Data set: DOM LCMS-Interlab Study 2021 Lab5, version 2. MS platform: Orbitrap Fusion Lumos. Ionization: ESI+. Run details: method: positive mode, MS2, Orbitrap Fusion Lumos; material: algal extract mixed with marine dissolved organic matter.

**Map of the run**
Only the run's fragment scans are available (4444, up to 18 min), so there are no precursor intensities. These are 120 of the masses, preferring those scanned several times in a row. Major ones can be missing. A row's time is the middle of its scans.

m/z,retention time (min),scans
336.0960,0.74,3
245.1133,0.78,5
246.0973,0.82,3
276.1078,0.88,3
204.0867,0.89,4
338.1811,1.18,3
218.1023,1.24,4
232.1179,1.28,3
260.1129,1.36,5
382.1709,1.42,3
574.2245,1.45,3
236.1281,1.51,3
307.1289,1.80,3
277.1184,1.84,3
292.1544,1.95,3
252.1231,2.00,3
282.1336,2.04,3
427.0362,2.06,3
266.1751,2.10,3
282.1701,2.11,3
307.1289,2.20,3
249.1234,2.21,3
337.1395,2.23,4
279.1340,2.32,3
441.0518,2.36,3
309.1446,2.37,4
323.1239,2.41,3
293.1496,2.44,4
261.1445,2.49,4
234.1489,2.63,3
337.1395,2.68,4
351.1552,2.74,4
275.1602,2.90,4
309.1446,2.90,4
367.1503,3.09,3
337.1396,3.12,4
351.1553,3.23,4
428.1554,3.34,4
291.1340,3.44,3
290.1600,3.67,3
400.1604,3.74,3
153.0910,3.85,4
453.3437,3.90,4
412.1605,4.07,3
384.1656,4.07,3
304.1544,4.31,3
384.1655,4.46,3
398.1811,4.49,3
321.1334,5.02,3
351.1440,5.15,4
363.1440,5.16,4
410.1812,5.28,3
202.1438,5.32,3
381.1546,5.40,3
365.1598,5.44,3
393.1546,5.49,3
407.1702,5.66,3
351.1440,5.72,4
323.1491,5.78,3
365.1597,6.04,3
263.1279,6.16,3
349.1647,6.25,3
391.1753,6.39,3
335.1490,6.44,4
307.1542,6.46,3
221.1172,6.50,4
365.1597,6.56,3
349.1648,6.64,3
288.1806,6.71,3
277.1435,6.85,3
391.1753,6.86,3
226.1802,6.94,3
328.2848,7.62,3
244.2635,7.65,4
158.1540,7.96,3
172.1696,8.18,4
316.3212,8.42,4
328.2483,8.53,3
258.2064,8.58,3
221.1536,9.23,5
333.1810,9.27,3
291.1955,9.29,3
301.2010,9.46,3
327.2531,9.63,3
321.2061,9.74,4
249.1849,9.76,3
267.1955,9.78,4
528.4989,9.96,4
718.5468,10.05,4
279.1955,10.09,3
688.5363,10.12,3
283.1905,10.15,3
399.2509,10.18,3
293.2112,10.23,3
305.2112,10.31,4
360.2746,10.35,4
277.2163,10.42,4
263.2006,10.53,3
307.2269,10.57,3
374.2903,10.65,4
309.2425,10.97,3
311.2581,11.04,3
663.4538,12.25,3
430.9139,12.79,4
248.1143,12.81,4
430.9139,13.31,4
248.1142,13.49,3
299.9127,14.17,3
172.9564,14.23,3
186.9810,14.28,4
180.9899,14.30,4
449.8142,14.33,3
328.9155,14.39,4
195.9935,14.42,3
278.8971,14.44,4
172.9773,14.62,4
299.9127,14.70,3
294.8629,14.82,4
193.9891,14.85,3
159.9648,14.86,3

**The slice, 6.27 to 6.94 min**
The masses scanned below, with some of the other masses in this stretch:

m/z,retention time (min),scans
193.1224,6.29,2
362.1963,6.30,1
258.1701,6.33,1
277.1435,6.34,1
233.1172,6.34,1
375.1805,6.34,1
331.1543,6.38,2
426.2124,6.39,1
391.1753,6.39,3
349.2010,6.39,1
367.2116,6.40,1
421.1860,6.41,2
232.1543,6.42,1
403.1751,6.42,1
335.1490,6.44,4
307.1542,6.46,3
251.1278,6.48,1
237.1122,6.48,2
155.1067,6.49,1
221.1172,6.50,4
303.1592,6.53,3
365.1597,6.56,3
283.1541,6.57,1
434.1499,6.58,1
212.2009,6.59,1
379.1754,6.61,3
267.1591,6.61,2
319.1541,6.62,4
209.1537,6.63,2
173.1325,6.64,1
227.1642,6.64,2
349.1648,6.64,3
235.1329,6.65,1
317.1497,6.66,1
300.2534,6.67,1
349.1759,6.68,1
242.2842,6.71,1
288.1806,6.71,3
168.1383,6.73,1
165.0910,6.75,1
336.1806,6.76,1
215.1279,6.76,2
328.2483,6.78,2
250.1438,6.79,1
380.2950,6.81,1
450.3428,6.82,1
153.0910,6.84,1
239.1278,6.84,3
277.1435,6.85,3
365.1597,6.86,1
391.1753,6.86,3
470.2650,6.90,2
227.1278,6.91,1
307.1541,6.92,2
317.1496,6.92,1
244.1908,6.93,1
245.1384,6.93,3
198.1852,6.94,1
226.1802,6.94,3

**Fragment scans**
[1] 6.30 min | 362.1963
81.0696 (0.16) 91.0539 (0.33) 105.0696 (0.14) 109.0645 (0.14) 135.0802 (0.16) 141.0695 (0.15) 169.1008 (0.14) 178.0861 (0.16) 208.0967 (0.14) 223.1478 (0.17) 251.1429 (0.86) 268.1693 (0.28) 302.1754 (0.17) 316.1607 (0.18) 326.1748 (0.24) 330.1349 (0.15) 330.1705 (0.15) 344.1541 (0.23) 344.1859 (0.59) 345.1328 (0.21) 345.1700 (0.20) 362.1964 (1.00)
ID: Composition C20H28NO5+; not identified further.
Fragment ions: 81.0696: C6H9+; 91.0539: C7H7+; 105.0696: C8H9+; 109.0645: C7H9O+; 135.0802: C9H11O+; 141.0695: C11H9+; 169.1008: C13H13+ (C7H15NO5 lost); 178.0861: C10H12NO2+ (C10H16O3 lost); 208.0967: C11H14NO3+ (C9H14O2 lost); 223.1478: C17H19+ (C3H9NO5 lost); 251.1429: C18H19O+; 268.1693: C18H22NO+ (C2H6O4 lost); 302.1754: C18H24NO3+ (C2H4O2 lost); 326.1748: C20H24NO3+ (2 H2O lost); 344.1859: C20H26NO4+ (H2O lost); 362.1964: C20H28NO5+ (precursor)

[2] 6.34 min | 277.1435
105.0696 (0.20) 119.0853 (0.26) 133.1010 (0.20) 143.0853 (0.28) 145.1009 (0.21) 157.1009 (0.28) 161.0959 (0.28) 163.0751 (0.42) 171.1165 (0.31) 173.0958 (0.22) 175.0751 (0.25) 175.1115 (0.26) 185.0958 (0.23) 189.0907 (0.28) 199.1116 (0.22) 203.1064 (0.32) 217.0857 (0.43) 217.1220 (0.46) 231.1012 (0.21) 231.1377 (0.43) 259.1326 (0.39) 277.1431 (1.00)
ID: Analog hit: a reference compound | CC(C(=O)O)=C1CCC2(C)CCC(=O)C(C)C2C1=O | [M+H]+ | delta +12.0000 | +C. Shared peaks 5, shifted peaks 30. So [M+H]+ of C16H20O4. The link is tentative.
Fragment ions: 105.0696: C8H9+ (C8H12O4 lost); 119.0853: C9H11+ (C7H10O4 lost); 133.1010: C10H13+ (C6H8O4 lost); 143.0853: C11H11+ (C5H10O4 lost); 145.1009: C11H13+ (C5H8O4 lost); 157.1009: C12H13+ (C4H8O4 lost); 161.0959: C11H13O+ (C5H8O3 lost); 163.0751: C10H11O2+ (C6H10O2 lost); 171.1165: C13H15+ (C3H6O4 lost); 173.0958: C12H13O+ (C4H8O3 lost); 175.1115: C12H15O+ (C4H6O3 lost); 185.0958: C13H13O+ (C3H8O3 lost); 189.0907: C12H13O2+ (C4H8O2 lost); 203.1064: C13H15O2+ (C3H6O2 lost); 217.1220: C14H17O2+ (C2H4O2 lost); 231.1377: C15H19O2+ (CH2O2 lost); 259.1326: C16H19O3+ (H2O lost); 277.1431: C16H21O4+ (precursor)

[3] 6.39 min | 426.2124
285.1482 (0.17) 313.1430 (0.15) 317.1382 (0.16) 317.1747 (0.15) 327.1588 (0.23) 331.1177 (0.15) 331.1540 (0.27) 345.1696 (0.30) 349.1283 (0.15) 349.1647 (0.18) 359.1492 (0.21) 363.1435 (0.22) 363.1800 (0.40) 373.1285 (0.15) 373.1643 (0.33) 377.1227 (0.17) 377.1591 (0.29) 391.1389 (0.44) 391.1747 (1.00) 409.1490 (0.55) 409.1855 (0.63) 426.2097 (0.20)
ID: Ion C21H32NO8+, likely [M+NH4]+ of C21H28O8; structure open.
Fragment ions: 285.1482: C18H21O3+; 313.1430: C19H21O4+; 317.1382: C18H21O5+; 317.1747: C19H25O4+ (C2H7NO4 lost); 327.1588: C20H23O4+; 331.1177: C18H19O6+; 331.1540: C19H23O5+; 345.1696: C20H25O5+; 349.1283: C18H21O7+; 349.1647: C19H25O6+ (C2H7NO2 lost); 359.1492: C20H23O6+; 363.1435: C19H23O7+; 363.1800: C20H27O6+ (CH5NO2 lost); 373.1643: C21H25O6+ (2 H2O + NH3 lost); 377.1591: C20H25O7+; 391.1747: C21H27O7+ (H2O + NH3 lost); 409.1855: C21H29O8+ (NH3 lost); 426.2097: C21H32NO8+ (precursor)

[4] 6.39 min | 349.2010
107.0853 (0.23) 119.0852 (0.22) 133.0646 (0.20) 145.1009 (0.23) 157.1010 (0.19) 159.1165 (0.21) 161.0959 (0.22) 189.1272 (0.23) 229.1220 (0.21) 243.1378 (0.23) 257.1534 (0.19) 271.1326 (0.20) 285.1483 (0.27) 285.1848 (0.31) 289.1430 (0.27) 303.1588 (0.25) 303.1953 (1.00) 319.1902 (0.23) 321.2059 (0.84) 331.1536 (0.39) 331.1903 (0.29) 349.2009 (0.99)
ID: Composition C20H29O5+; not identified further.
Fragment ions: 107.0853: C8H11+; 119.0852: C9H11+; 133.0646: C9H9O+; 145.1009: C11H13+; 157.1010: C12H13+ (C8H16O5 lost); 159.1165: C12H15+ (C8H14O5 lost); 161.0959: C11H13O+ (C9H16O4 lost); 189.1272: C13H17O+ (C7H12O4 lost); 229.1220: C15H17O2+ (C5H12O3 lost); 243.1378: C16H19O2+ (C4H10O3 lost); 257.1534: C17H21O2+ (C3H8O3 lost); 271.1326: C17H19O3+; 285.1483: C18H21O3+; 285.1848: C19H25O2+ (CH2O2 + H2O lost); 289.1430: C17H21O4+ (C3H8O lost); 303.1588: C18H23O4+ (C2H6O lost); 303.1953: C19H27O3+ (CH2O2 lost); 319.1902: C19H27O4+ (CH2O lost); 321.2059: C19H29O4+ (CO lost); 331.1903: C20H27O4+ (H2O lost); 349.2009: C20H29O5+ (precursor)

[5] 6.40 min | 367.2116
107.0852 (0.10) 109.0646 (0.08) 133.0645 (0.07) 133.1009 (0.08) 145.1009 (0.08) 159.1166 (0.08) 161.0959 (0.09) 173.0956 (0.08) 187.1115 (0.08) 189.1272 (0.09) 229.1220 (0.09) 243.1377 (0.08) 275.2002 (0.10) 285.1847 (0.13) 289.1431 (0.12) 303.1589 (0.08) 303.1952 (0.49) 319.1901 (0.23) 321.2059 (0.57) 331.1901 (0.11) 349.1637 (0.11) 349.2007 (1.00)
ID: Composition C20H31O6+; not identified further.
Fragment ions: 107.0852: C8H11+; 109.0646: C7H9O+; 133.0645: C9H9O+; 133.1009: C10H13+; 145.1009: C11H13+; 159.1166: C12H15+; 161.0959: C11H13O+; 173.0956: C12H13O+ (C8H18O5 lost); 187.1115: C13H15O+ (C7H16O5 lost); 189.1272: C13H17O+ (C7H14O5 lost); 275.2002: C18H27O2+ (C2H4O4 lost); 285.1847: C19H25O2+; 289.1431: C17H21O4+; 303.1589: C18H23O4+; 303.1952: C19H27O3+ (CH2O2 + H2O lost); 319.1901: C19H27O4+ (CH4O2 lost); 321.2059: C19H29O4+ (CH2O2 lost); 331.1901: C20H27O4+ (2 H2O lost); 349.2007: C20H29O5+ (H2O lost)

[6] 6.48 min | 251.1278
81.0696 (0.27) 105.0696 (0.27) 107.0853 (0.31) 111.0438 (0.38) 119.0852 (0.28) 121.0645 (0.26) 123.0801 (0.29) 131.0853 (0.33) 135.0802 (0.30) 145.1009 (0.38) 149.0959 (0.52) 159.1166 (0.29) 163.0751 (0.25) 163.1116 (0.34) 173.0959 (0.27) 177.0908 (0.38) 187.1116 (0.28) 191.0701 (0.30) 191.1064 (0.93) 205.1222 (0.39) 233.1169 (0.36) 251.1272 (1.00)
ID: Level 3: related to the [M+H-2H2O]+ ion of Dihydroartemisinin, CC1CCC2C(C)C(O)OC3OC4(C)CCC1C32OO4, with +O -CH2 (+1.9793 Da). 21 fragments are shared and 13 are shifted. That gives C14H19O4+. Treat the relationship as a lead only.
Fragment ions: 81.0696: C6H9+ (C8H10O4 lost); 105.0696: C8H9+ (C6H10O4 lost); 107.0853: C8H11+ (C6H8O4 lost); 111.0438: C6H7O2+ (C8H12O2 lost); 119.0852: C9H11+ (C5H8O4 lost); 121.0645: C8H9O+ (C6H10O3 lost); 123.0801: C8H11O+ (C6H8O3 lost); 131.0853: C10H11+ (C4H8O4 lost); 135.0802: C9H11O+ (C5H8O3 lost); 145.1009: C11H13+ (C3H6O4 lost); 149.0959: C10H13O+ (C4H6O3 lost); 163.0751: C10H11O2+ (C4H8O2 lost); 163.1116: C11H15O+ (C3H4O3 lost); 173.0959: C12H13O+ (C2H6O3 lost); 177.0908: C11H13O2+ (C3H6O2 lost); 187.1116: C13H15O+ (CH2O2 + H2O lost); 191.1064: C12H15O2+ (C2H4O2 lost); 205.1222: C13H17O2+ (CH2O2 lost); 233.1169: C14H17O3+ (H2O lost); 251.1272: C14H19O4+ (precursor)

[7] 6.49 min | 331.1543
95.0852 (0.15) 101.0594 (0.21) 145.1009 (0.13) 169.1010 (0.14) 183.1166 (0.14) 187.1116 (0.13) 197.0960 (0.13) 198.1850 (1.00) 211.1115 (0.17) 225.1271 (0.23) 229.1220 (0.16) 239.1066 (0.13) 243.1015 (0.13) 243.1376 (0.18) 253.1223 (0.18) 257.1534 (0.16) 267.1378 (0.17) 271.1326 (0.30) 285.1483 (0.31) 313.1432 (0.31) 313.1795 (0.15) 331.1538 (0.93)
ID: Composition C19H23O5+; not identified further.
Fragment ions: 95.0852: C7H11+; 101.0594: C5H9O2+; 145.1009: C11H13+ (C8H10O5 lost); 169.1010: C13H13+ (C6H10O5 lost); 183.1166: C14H15+ (C5H8O5 lost); 187.1116: C13H15O+ (C6H8O4 lost); 197.0960: C14H13O+ (C5H10O4 lost); 211.1115: C15H15O+ (C4H8O4 lost); 225.1271: C16H17O+ (C3H6O4 lost); 229.1220: C15H17O2+ (C4H6O3 lost); 239.1066: C16H15O2+ (C3H8O3 lost); 243.1015: C15H15O3+ (C4H8O2 lost); 243.1376: C16H19O2+ (C3H4O3 lost); 253.1223: C17H17O2+ (C2H6O3 lost); 257.1534: C17H21O2+ (C2H2O3 lost); 267.1378: C18H19O2+ (CH2O2 + H2O lost); 271.1326: C17H19O3+ (C2H4O2 lost); 285.1483: C18H21O3+ (CH2O2 lost); 313.1432: C19H21O4+ (H2O lost); 331.1538: C19H23O5+ (precursor)

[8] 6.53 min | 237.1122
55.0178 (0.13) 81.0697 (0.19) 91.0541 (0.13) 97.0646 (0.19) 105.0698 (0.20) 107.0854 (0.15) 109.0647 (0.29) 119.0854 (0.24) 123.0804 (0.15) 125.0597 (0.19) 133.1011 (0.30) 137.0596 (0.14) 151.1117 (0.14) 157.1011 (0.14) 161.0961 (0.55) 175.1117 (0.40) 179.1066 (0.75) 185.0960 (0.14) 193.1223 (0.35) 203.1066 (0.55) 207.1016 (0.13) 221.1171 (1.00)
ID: Composition C13H17O4+; not identified further.
Fragment ions: 55.0178: C3H3O+ (C10H14O3 lost); 81.0697: C6H9+ (C7H8O4 lost); 91.0541: C7H7+ (C6H10O4 lost); 97.0646: C6H9O+ (C7H8O3 lost); 105.0698: C8H9+ (C5H8O4 lost); 107.0854: C8H11+ (C5H6O4 lost); 109.0647: C7H9O+ (C6H8O3 lost); 119.0854: C9H11+ (C4H6O4 lost); 123.0804: C8H11O+ (C5H6O3 lost); 125.0597: C7H9O2+ (C6H8O2 lost); 133.1011: C10H13+ (C3H4O4 lost); 137.0596: C8H9O2+ (C5H8O2 lost); 151.1117: C10H15O+ (C3H2O3 lost); 157.1011: C12H13+ (CH4O4 lost); 161.0961: C11H13O+ (C2H4O3 lost); 175.1117: C12H15O+ (CH2O3 lost); 179.1066: C11H15O2+ (C2H2O2 lost); 193.1223: C12H17O2+ (CO2 lost); 207.1016: C12H15O3+ (CH2O lost)

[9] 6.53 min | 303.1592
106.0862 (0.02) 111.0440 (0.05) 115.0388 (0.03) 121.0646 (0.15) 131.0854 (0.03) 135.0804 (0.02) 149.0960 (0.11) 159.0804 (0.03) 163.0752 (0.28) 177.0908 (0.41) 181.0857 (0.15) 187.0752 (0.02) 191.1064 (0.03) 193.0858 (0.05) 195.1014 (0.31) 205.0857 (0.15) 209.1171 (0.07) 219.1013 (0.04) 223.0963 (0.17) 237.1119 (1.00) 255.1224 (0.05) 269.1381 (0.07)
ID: Tentative composition C18H23O4+.
Fragment ions: 111.0440: C6H7O2+ (C12H16O2 lost); 121.0646: C8H9O+ (C10H14O3 lost); 149.0960: C10H13O+ (C8H10O3 lost); 163.0752: C10H11O2+ (C8H12O2 lost); 177.0908: C11H13O2+ (C7H10O2 lost); 181.0857: C10H13O3+ (C8H10O lost); 193.0858: C11H13O3+ (C7H10O lost); 195.1014: C11H15O3+ (C7H8O lost); 205.0857: C12H13O3+ (C6H10O lost); 209.1171: C12H17O3+ (C6H6O lost); 223.0963: C12H15O4+ (C6H8 lost); 237.1119: C13H17O4+ (C5H6 lost)

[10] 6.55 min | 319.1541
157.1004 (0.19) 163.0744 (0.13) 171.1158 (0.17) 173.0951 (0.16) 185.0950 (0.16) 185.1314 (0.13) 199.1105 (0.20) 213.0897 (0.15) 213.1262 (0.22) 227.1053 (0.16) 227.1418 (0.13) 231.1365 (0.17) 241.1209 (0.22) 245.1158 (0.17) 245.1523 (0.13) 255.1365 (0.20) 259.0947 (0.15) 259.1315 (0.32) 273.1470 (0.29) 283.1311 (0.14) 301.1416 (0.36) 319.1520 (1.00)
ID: Composition C18H23O5+; not identified further.
Fragment ions: 157.1004: C12H13+ (C6H10O5 lost); 163.0744: C10H11O2+ (C8H12O3 lost); 171.1158: C13H15+ (C5H8O5 lost); 173.0951: C12H13O+ (C6H10O4 lost); 185.0950: C13H13O+ (C5H10O4 lost); 185.1314: C14H17+ (C4H6O5 lost); 199.1105: C14H15O+ (C4H8O4 lost); 213.0897: C14H13O2+ (C4H10O3 lost); 213.1262: C15H17O+ (C3H6O4 lost); 227.1053: C15H15O2+ (C3H8O3 lost); 227.1418: C16H19O+ (C2H4O4 lost); 231.1365: C15H19O2+ (C3H4O3 lost); 241.1209: C16H17O2+ (C2H6O3 lost); 245.1158: C15H17O3+ (C3H6O2 lost); 245.1523: C16H21O2+ (C2H2O3 lost); 255.1365: C17H19O2+ (CH2O2 + H2O lost); 259.1315: C16H19O3+ (C2H4O2 lost); 273.1470: C17H21O3+ (CH2O2 lost); 319.1520: C18H23O5+ (precursor)

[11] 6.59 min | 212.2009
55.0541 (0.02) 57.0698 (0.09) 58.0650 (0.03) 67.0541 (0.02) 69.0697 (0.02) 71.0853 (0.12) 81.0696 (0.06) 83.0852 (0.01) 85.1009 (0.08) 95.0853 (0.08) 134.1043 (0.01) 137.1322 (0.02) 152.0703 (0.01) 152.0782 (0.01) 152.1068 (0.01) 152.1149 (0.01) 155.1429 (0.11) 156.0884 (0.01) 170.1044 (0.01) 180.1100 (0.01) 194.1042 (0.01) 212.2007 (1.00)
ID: Composition C13H26NO+; not identified further.
Fragment ions: 55.0541: C4H7+ (C9H19NO lost); 57.0698: C4H9+ (C9H17NO lost); 58.0650: C3H8N+ (C10H18O lost); 67.0541: C5H7+ (C8H19NO lost); 69.0697: C5H9+ (C8H17NO lost); 71.0853: C5H11+ (C8H15NO lost); 81.0696: C6H9+ (C7H17NO lost); 83.0852: C6H11+ (C7H15NO lost); 85.1009: C6H13+ (C7H13NO lost); 95.0853: C7H11+ (C6H15NO lost); 137.1322: C10H17+ (C3H9NO lost); 155.1429: C10H19O+ (C3H7N lost); 212.2007: C13H26NO+ (precursor)

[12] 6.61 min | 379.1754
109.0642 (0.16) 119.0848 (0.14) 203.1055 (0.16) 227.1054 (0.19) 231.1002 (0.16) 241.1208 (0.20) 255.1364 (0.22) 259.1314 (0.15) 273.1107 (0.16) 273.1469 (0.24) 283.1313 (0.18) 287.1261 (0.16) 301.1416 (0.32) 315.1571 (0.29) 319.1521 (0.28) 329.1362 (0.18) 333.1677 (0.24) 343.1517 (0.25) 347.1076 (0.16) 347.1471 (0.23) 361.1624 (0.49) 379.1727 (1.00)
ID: Ion C20H27O7+, likely [M+H]+ of C20H26O7; structure open.

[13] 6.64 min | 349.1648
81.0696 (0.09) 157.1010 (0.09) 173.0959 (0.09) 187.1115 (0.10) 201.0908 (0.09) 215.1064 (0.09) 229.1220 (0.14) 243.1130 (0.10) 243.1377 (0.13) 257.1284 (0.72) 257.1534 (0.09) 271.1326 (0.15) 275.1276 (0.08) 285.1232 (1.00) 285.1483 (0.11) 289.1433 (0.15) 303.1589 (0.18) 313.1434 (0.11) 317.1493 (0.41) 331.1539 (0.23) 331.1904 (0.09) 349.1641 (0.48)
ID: Ion C19H25O6+, likely [M+H]+ of C19H24O6; structure open. Much of the strong signal is not assigned to this ion.

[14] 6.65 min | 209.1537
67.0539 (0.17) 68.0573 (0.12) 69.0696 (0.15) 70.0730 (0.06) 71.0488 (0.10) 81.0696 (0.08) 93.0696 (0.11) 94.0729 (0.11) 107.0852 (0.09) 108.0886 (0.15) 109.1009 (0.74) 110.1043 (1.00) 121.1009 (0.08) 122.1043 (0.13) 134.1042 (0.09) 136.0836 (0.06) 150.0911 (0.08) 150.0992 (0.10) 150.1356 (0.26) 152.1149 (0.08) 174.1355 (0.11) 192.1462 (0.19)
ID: Tentative composition C13H21O2+. Much of the strong signal is not assigned to this ion.

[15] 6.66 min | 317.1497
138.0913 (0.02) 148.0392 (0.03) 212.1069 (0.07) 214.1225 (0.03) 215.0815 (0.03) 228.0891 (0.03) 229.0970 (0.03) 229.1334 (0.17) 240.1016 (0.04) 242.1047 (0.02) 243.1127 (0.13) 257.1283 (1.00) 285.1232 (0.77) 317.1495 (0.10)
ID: Ion C17H21N2O4+, likely [M+H]+ of C17H20N2O4; structure open.
Fragment ions: 212.1069: C14H14NO+ (C3H7NO3 lost); 229.1334: C14H17N2O+ (C3H4O3 lost); 243.1127: C14H15N2O2+ (C3H6O2 lost); 257.1283: C15H17N2O2+ (C2H4O2 lost); 285.1232: C16H17N2O3+ (CH4O lost); 317.1495: C17H21N2O4+ (precursor)

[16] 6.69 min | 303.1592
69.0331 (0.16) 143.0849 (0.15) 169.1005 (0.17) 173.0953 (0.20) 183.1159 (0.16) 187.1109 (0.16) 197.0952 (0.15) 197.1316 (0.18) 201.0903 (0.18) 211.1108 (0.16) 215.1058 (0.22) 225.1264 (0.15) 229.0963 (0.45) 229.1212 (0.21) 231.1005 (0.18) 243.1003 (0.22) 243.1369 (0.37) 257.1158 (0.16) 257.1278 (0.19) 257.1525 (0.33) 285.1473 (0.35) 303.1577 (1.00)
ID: Composition C18H23O4+; not identified further.
Fragment ions: 69.0331: C4H5O+; 143.0849: C11H11+ (C7H12O4 lost); 169.1005: C13H13+ (C5H10O4 lost); 173.0953: C12H13O+ (C6H10O3 lost); 183.1159: C14H15+ (C4H8O4 lost); 187.1109: C13H15O+ (C5H8O3 lost); 197.0952: C14H13O+ (C4H10O3 lost); 197.1316: C15H17+ (C3H6O4 lost); 201.0903: C13H13O2+ (C5H10O2 lost); 211.1108: C15H15O+ (C3H8O3 lost); 215.1058: C14H15O2+ (C4H8O2 lost); 225.1264: C16H17O+ (C2H6O3 lost); 229.1212: C15H17O2+ (C3H6O2 lost); 231.1005: C14H15O3+ (C4H8O lost); 243.1003: C15H15O3+ (C3H8O lost); 243.1369: C16H19O2+ (C2H4O2 lost); 257.1158: C16H17O3+ (C2H6O lost); 257.1525: C17H21O2+ (CH2O2 lost); 285.1473: C18H21O3+ (H2O lost); 303.1577: C18H23O4+ (precursor)

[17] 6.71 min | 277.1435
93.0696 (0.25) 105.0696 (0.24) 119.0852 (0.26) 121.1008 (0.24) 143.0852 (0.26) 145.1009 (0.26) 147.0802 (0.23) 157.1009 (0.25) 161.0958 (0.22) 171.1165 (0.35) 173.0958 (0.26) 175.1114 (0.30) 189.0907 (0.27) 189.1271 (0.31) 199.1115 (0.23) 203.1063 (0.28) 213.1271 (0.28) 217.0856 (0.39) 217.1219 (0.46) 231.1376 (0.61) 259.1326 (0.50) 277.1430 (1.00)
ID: Level 3: related to the [M+H]+ ion of a known compound, CC(C(=O)O)=C1CCC2(C)CCC(=O)C(C)C2C1=O, with +C (+12.0000 Da). (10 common, 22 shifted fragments) Formula C16H20O4, [M+H]+. The formula is firmer than the structure.
Fragment ions: 93.0696: C7H9+ (C9H12O4 lost); 105.0696: C8H9+ (C8H12O4 lost); 119.0852: C9H11+ (C7H10O4 lost); 121.1008: C9H13+ (C7H8O4 lost); 143.0852: C11H11+ (C5H10O4 lost); 145.1009: C11H13+ (C5H8O4 lost); 147.0802: C10H11O+ (C6H10O3 lost); 157.1009: C12H13+ (C4H8O4 lost); 161.0958: C11H13O+ (C5H8O3 lost); 171.1165: C13H15+ (C3H6O4 lost); 173.0958: C12H13O+ (C4H8O3 lost); 175.1114: C12H15O+ (C4H6O3 lost); 189.0907: C12H13O2+ (C4H8O2 lost); 189.1271: C13H17O+ (C3H4O3 lost); 203.1063: C13H15O2+ (C3H6O2 lost); 213.1271: C15H17O+ (CH2O2 + H2O lost); 217.1219: C14H17O2+ (C2H4O2 lost); 231.1376: C15H19O2+ (CH2O2 lost); 259.1326: C16H19O3+ (H2O lost); 277.1430: C16H21O4+ (precursor)

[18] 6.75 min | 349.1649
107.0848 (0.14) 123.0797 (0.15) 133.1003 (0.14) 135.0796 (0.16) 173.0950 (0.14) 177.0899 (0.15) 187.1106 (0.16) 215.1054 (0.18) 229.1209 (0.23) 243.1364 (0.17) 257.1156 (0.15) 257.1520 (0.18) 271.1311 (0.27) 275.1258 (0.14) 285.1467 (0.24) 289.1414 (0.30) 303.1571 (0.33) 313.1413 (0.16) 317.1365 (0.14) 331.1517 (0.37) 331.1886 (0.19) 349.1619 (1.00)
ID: Composition C19H25O6+; not identified further.
Fragment ions: 107.0848: C8H11+; 123.0797: C8H11O+; 133.1003: C10H13+; 135.0796: C9H11O+; 173.0950: C12H13O+ (C7H12O5 lost); 177.0899: C11H13O2+ (C8H12O4 lost); 187.1106: C13H15O+ (C6H10O5 lost); 215.1054: C14H15O2+ (C5H10O4 lost); 229.1209: C15H17O2+ (C4H8O4 lost); 243.1364: C16H19O2+ (C3H6O4 lost); 349.1619: C19H25O6+ (precursor)

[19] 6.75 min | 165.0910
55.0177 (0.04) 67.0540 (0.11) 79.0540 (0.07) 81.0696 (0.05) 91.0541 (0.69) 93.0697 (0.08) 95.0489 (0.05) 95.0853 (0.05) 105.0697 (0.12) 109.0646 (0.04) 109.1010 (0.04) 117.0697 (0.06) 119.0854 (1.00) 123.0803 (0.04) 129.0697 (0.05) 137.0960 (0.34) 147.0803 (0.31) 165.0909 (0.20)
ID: Composition C10H13O2+; not identified further.
Fragment ions: 67.0540: C5H7+ (C5H6O2 lost); 79.0540: C6H7+ (C4H6O2 lost); 81.0696: C6H9+ (C4H4O2 lost); 91.0541: C7H7+ (C3H6O2 lost); 93.0697: C7H9+ (C3H4O2 lost); 95.0489: C6H7O+ (C4H6O lost); 95.0853: C7H11+ (C3H2O2 lost); 105.0697: C8H9+ (C2H4O2 lost); 109.1010: C8H13+ (C2O2 lost); 117.0697: C9H9+ (CH4O2 lost); 119.0854: C9H11+ (CH2O2 lost); 123.0803: C8H11O+ (C2H2O lost); 129.0697: C10H9+ (2 H2O lost); 137.0960: C9H13O+ (CO lost); 147.0803: C10H11O+ (H2O lost); 165.0909: C10H13O2+ (precursor)

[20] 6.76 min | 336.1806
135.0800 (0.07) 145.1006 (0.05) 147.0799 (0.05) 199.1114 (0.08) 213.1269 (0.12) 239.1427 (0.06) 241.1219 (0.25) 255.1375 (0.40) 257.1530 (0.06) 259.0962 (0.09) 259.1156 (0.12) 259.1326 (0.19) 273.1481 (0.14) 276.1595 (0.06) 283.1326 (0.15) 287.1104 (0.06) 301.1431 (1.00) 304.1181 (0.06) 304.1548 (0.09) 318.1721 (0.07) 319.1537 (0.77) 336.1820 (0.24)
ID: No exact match. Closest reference: Psilostachyin B, C=C1C(=O)OC2C1CCC(C)=C1CCC(=O)OC12C ([M+NH4]+ 280.1543), shifted by +56.0262 (+C3H4O). (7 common, 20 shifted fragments) Likely C18H22O5, observed as [M+NH4]+. The scaffold is a hypothesis.
Fragment ions: 135.0800: C9H11O+; 145.1006: C11H13+ (C7H13NO5 lost); 147.0799: C10H11O+ (C8H15NO4 lost); 199.1114: C14H15O+ (C4H11NO4 lost); 213.1269: C15H17O+ (C3H9NO4 lost); 241.1219: C16H17O2+; 255.1375: C17H19O2+; 257.1530: C17H21O2+ (CH5NO3 lost); 259.0962: C15H15O4+; 259.1326: C16H19O3+ (C2H7NO2 lost); 273.1481: C17H21O3+ (CH5NO2 lost); 283.1326: C18H19O3+ (2 H2O + NH3 lost); 301.1431: C18H21O4+ (H2O + NH3 lost); 319.1537: C18H23O5+ (NH3 lost); 336.1820: C18H26NO5+ (precursor)

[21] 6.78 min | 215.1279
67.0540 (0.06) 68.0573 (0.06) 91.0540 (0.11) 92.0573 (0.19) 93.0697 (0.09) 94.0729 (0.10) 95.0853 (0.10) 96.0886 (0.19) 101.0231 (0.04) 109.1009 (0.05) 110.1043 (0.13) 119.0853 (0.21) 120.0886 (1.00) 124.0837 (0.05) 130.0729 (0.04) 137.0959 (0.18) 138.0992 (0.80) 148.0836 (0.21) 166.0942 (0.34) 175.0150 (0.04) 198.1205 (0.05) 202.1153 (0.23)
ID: Ion C11H19O4+, likely [M+H]+ of C11H18O4; structure open. Much of the strong signal is not assigned to this ion.

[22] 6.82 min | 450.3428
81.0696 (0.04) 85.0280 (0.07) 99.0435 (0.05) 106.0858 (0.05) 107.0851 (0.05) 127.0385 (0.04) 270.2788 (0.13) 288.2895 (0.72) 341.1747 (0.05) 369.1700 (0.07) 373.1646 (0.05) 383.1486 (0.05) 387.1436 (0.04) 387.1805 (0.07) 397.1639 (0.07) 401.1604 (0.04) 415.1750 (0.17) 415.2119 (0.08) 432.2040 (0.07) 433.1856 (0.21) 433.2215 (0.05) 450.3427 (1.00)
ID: Ion C23H48NO7+, likely [M+H]+ of C23H47NO7; structure open.
Fragment ions: 81.0696: C6H9+; 85.0280: C4H5O2+; 99.0435: C5H7O2+; 106.0858: C4H12NO2+; 107.0851: C8H11+; 127.0385: C6H7O3+; 270.2788: C17H36NO+ (C6H12O6 lost); 288.2895: C17H38NO2+ (C6H10O5 lost); 450.3427: C23H48NO7+ (precursor)

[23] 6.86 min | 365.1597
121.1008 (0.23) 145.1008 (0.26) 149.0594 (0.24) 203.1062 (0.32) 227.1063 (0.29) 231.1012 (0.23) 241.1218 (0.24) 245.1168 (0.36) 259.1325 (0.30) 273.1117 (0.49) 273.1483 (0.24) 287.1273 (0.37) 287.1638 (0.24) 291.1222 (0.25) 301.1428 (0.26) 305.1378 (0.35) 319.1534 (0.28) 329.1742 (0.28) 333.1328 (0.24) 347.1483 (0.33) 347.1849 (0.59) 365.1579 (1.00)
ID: Ion C19H25O7+, likely [M+H]+ of C19H24O7; structure open.
Fragment ions: 121.1008: C9H13+; 145.1008: C11H13+; 149.0594: C9H9O2+; 203.1062: C13H15O2+ (C6H10O5 lost); 227.1063: C15H15O2+ (C4H10O5 lost); 231.1012: C14H15O3+ (C5H10O4 lost); 241.1218: C16H17O2+ (C3H8O5 lost); 245.1168: C15H17O3+ (C4H8O4 lost); 259.1325: C16H19O3+ (C3H6O4 lost); 273.1117: C16H17O4+ (C3H8O3 lost); 273.1483: C17H21O3+ (C2H4O4 lost); 287.1273: C17H19O4+ (C2H6O3 lost); 287.1638: C18H23O3+ (CH2O4 lost); 291.1222: C16H19O5+ (C3H6O2 lost); 301.1428: C18H21O4+ (CH2O2 + H2O lost); 305.1378: C17H21O5+ (C2H4O2 lost); 319.1534: C18H23O5+ (CH2O2 lost); 333.1328: C18H21O6+ (CH4O lost); 347.1483: C19H23O6+ (H2O lost); 365.1579: C19H25O7+ (precursor)

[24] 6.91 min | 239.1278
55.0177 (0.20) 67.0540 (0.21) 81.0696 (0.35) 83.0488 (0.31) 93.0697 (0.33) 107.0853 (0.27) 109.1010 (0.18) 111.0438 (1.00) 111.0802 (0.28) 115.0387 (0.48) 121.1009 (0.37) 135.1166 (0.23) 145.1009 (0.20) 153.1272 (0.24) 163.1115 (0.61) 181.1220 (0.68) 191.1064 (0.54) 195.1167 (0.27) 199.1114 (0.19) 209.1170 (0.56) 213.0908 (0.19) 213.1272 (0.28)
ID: Tentative composition C13H19O4+.
Fragment ions: 55.0177: C3H3O+ (C10H16O3 lost); 67.0540: C5H7+ (C8H12O4 lost); 81.0696: C6H9+ (C7H10O4 lost); 83.0488: C5H7O+ (C8H12O3 lost); 93.0697: C7H9+ (C6H10O4 lost); 107.0853: C8H11+ (C5H8O4 lost); 109.1010: C8H13+ (C5H6O4 lost); 111.0438: C6H7O2+ (C7H12O2 lost); 111.0802: C7H11O+ (C6H8O3 lost); 115.0387: C5H7O3+ (C8H12O lost); 121.1009: C9H13+ (C4H6O4 lost); 135.1166: C10H15+ (C3H4O4 lost); 145.1009: C11H13+ (C2H6O4 lost); 153.1272: C10H17O+ (C3H2O3 lost); 163.1115: C11H15O+ (C2H4O3 lost); 181.1220: C11H17O2+ (C2H2O2 lost); 191.1064: C12H15O2+ (CH4O2 lost); 209.1170: C12H17O3+ (CH2O lost)

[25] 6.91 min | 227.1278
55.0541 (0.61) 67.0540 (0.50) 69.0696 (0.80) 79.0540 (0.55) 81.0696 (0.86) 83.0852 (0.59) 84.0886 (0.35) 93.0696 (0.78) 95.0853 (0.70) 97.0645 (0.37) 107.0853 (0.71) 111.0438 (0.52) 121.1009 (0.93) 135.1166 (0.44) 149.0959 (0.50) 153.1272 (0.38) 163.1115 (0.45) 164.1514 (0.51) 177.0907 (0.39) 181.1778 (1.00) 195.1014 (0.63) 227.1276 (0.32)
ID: Ion C12H19O4+, likely [M+H]+ of C12H18O4; structure open.
Fragment ions: 55.0541: C4H7+ (C8H12O4 lost); 67.0540: C5H7+ (C7H12O4 lost); 69.0696: C5H9+ (C7H10O4 lost); 79.0540: C6H7+ (C6H12O4 lost); 81.0696: C6H9+ (C6H10O4 lost); 83.0852: C6H11+ (C6H8O4 lost); 93.0696: C7H9+ (C5H10O4 lost); 95.0853: C7H11+ (C5H8O4 lost); 97.0645: C6H9O+ (C6H10O3 lost); 107.0853: C8H11+ (C4H8O4 lost); 111.0438: C6H7O2+ (C6H12O2 lost); 121.1009: C9H13+ (C3H6O4 lost); 135.1166: C10H15+ (C2H4O4 lost); 149.0959: C10H13O+ (C2H6O3 lost); 153.1272: C10H17O+ (C2H2O3 lost); 163.1115: C11H15O+ (CH2O2 + H2O lost); 177.0907: C11H13O2+; 195.1014: C11H15O3+ (CH4O lost); 227.1276: C12H19O4+ (precursor)

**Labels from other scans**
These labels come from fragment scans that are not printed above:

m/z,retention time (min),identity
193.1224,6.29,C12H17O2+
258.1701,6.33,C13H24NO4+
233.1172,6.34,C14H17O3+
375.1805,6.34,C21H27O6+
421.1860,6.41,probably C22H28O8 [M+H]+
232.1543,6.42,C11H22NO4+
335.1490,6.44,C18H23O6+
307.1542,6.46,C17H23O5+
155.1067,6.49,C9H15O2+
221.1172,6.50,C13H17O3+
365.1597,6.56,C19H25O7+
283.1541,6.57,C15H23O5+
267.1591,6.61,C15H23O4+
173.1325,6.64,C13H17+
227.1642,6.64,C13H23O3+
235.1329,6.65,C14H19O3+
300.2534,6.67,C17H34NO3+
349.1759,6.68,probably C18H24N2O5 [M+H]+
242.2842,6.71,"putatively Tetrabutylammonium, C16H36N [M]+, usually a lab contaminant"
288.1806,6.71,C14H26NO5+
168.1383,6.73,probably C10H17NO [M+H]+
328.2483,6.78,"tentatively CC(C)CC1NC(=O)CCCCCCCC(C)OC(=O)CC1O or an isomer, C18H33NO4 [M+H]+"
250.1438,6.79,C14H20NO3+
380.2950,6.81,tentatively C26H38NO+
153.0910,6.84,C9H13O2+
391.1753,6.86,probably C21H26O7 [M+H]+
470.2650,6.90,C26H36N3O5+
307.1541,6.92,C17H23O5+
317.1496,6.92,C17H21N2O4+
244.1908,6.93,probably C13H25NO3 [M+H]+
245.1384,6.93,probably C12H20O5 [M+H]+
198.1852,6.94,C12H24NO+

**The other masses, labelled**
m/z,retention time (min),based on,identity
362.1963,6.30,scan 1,C20H28NO5+
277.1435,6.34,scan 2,probably C16H20O4 [M+H]+
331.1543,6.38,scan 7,C19H23O5+
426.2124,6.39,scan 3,probably C21H28O8 [M+NH4]+
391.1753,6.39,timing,probably [M+H-H2O]+ of the molecule that gives 426.2124 (C21H28O8)
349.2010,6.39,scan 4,C20H29O5+
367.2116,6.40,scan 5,C20H31O6+
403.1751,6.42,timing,probably [M+H-H2O]+ of the molecule that gives 421.1860 (C22H28O8)
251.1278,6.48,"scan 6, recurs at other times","C14H19O4+ (perhaps background, or a peak's tail)"
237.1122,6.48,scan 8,C13H17O4+
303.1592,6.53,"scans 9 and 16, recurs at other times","tentatively C18H23O4+ (perhaps background, or a peak's tail)"
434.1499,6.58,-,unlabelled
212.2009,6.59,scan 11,C13H26NO+
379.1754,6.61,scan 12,probably C20H26O7 [M+H]+
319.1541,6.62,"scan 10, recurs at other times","C18H23O5+ (perhaps background, or a peak's tail)"
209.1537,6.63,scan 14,tentatively C13H21O2+ (the spectrum may be mixed)
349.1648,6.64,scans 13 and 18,probably C19H24O6 [M+H]+ (the spectrum may be mixed)
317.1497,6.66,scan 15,probably C17H20N2O4 [M+H]+
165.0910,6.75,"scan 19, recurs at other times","C10H13O2+ (perhaps background, or a peak's tail)"
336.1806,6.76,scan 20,probably C18H22O5 [M+NH4]+
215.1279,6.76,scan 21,probably C11H18O4 [M+H]+ (the spectrum may be mixed)
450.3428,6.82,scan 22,probably C23H47NO7 [M+H]+
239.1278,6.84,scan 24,tentatively C13H19O4+
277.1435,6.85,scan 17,probably C16H20O4 [M+H]+
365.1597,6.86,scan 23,probably C19H24O7 [M+H]+
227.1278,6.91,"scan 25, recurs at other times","probably C12H18O4 [M+H]+ (perhaps background, or a peak's tail)"
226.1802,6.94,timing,probably [M+H-H2O]+ of the molecule that gives 244.1908 (C13H25NO3)

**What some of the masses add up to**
- At 6.39 min, 2 masses probably come from one molecule, C21H28O8: 426.2124 [M+NH4]+ and 391.1753 [M+H-H2O]+.
- At 6.41 min, 2 masses probably come from one molecule, C22H28O8: 421.1860 [M+H]+ and 403.1751 [M+H-H2O]+.
- At 6.93 min, 2 masses probably come from one molecule, C13H25NO3: 244.1908 [M+H]+ and 226.1802 [M+H-H2O]+.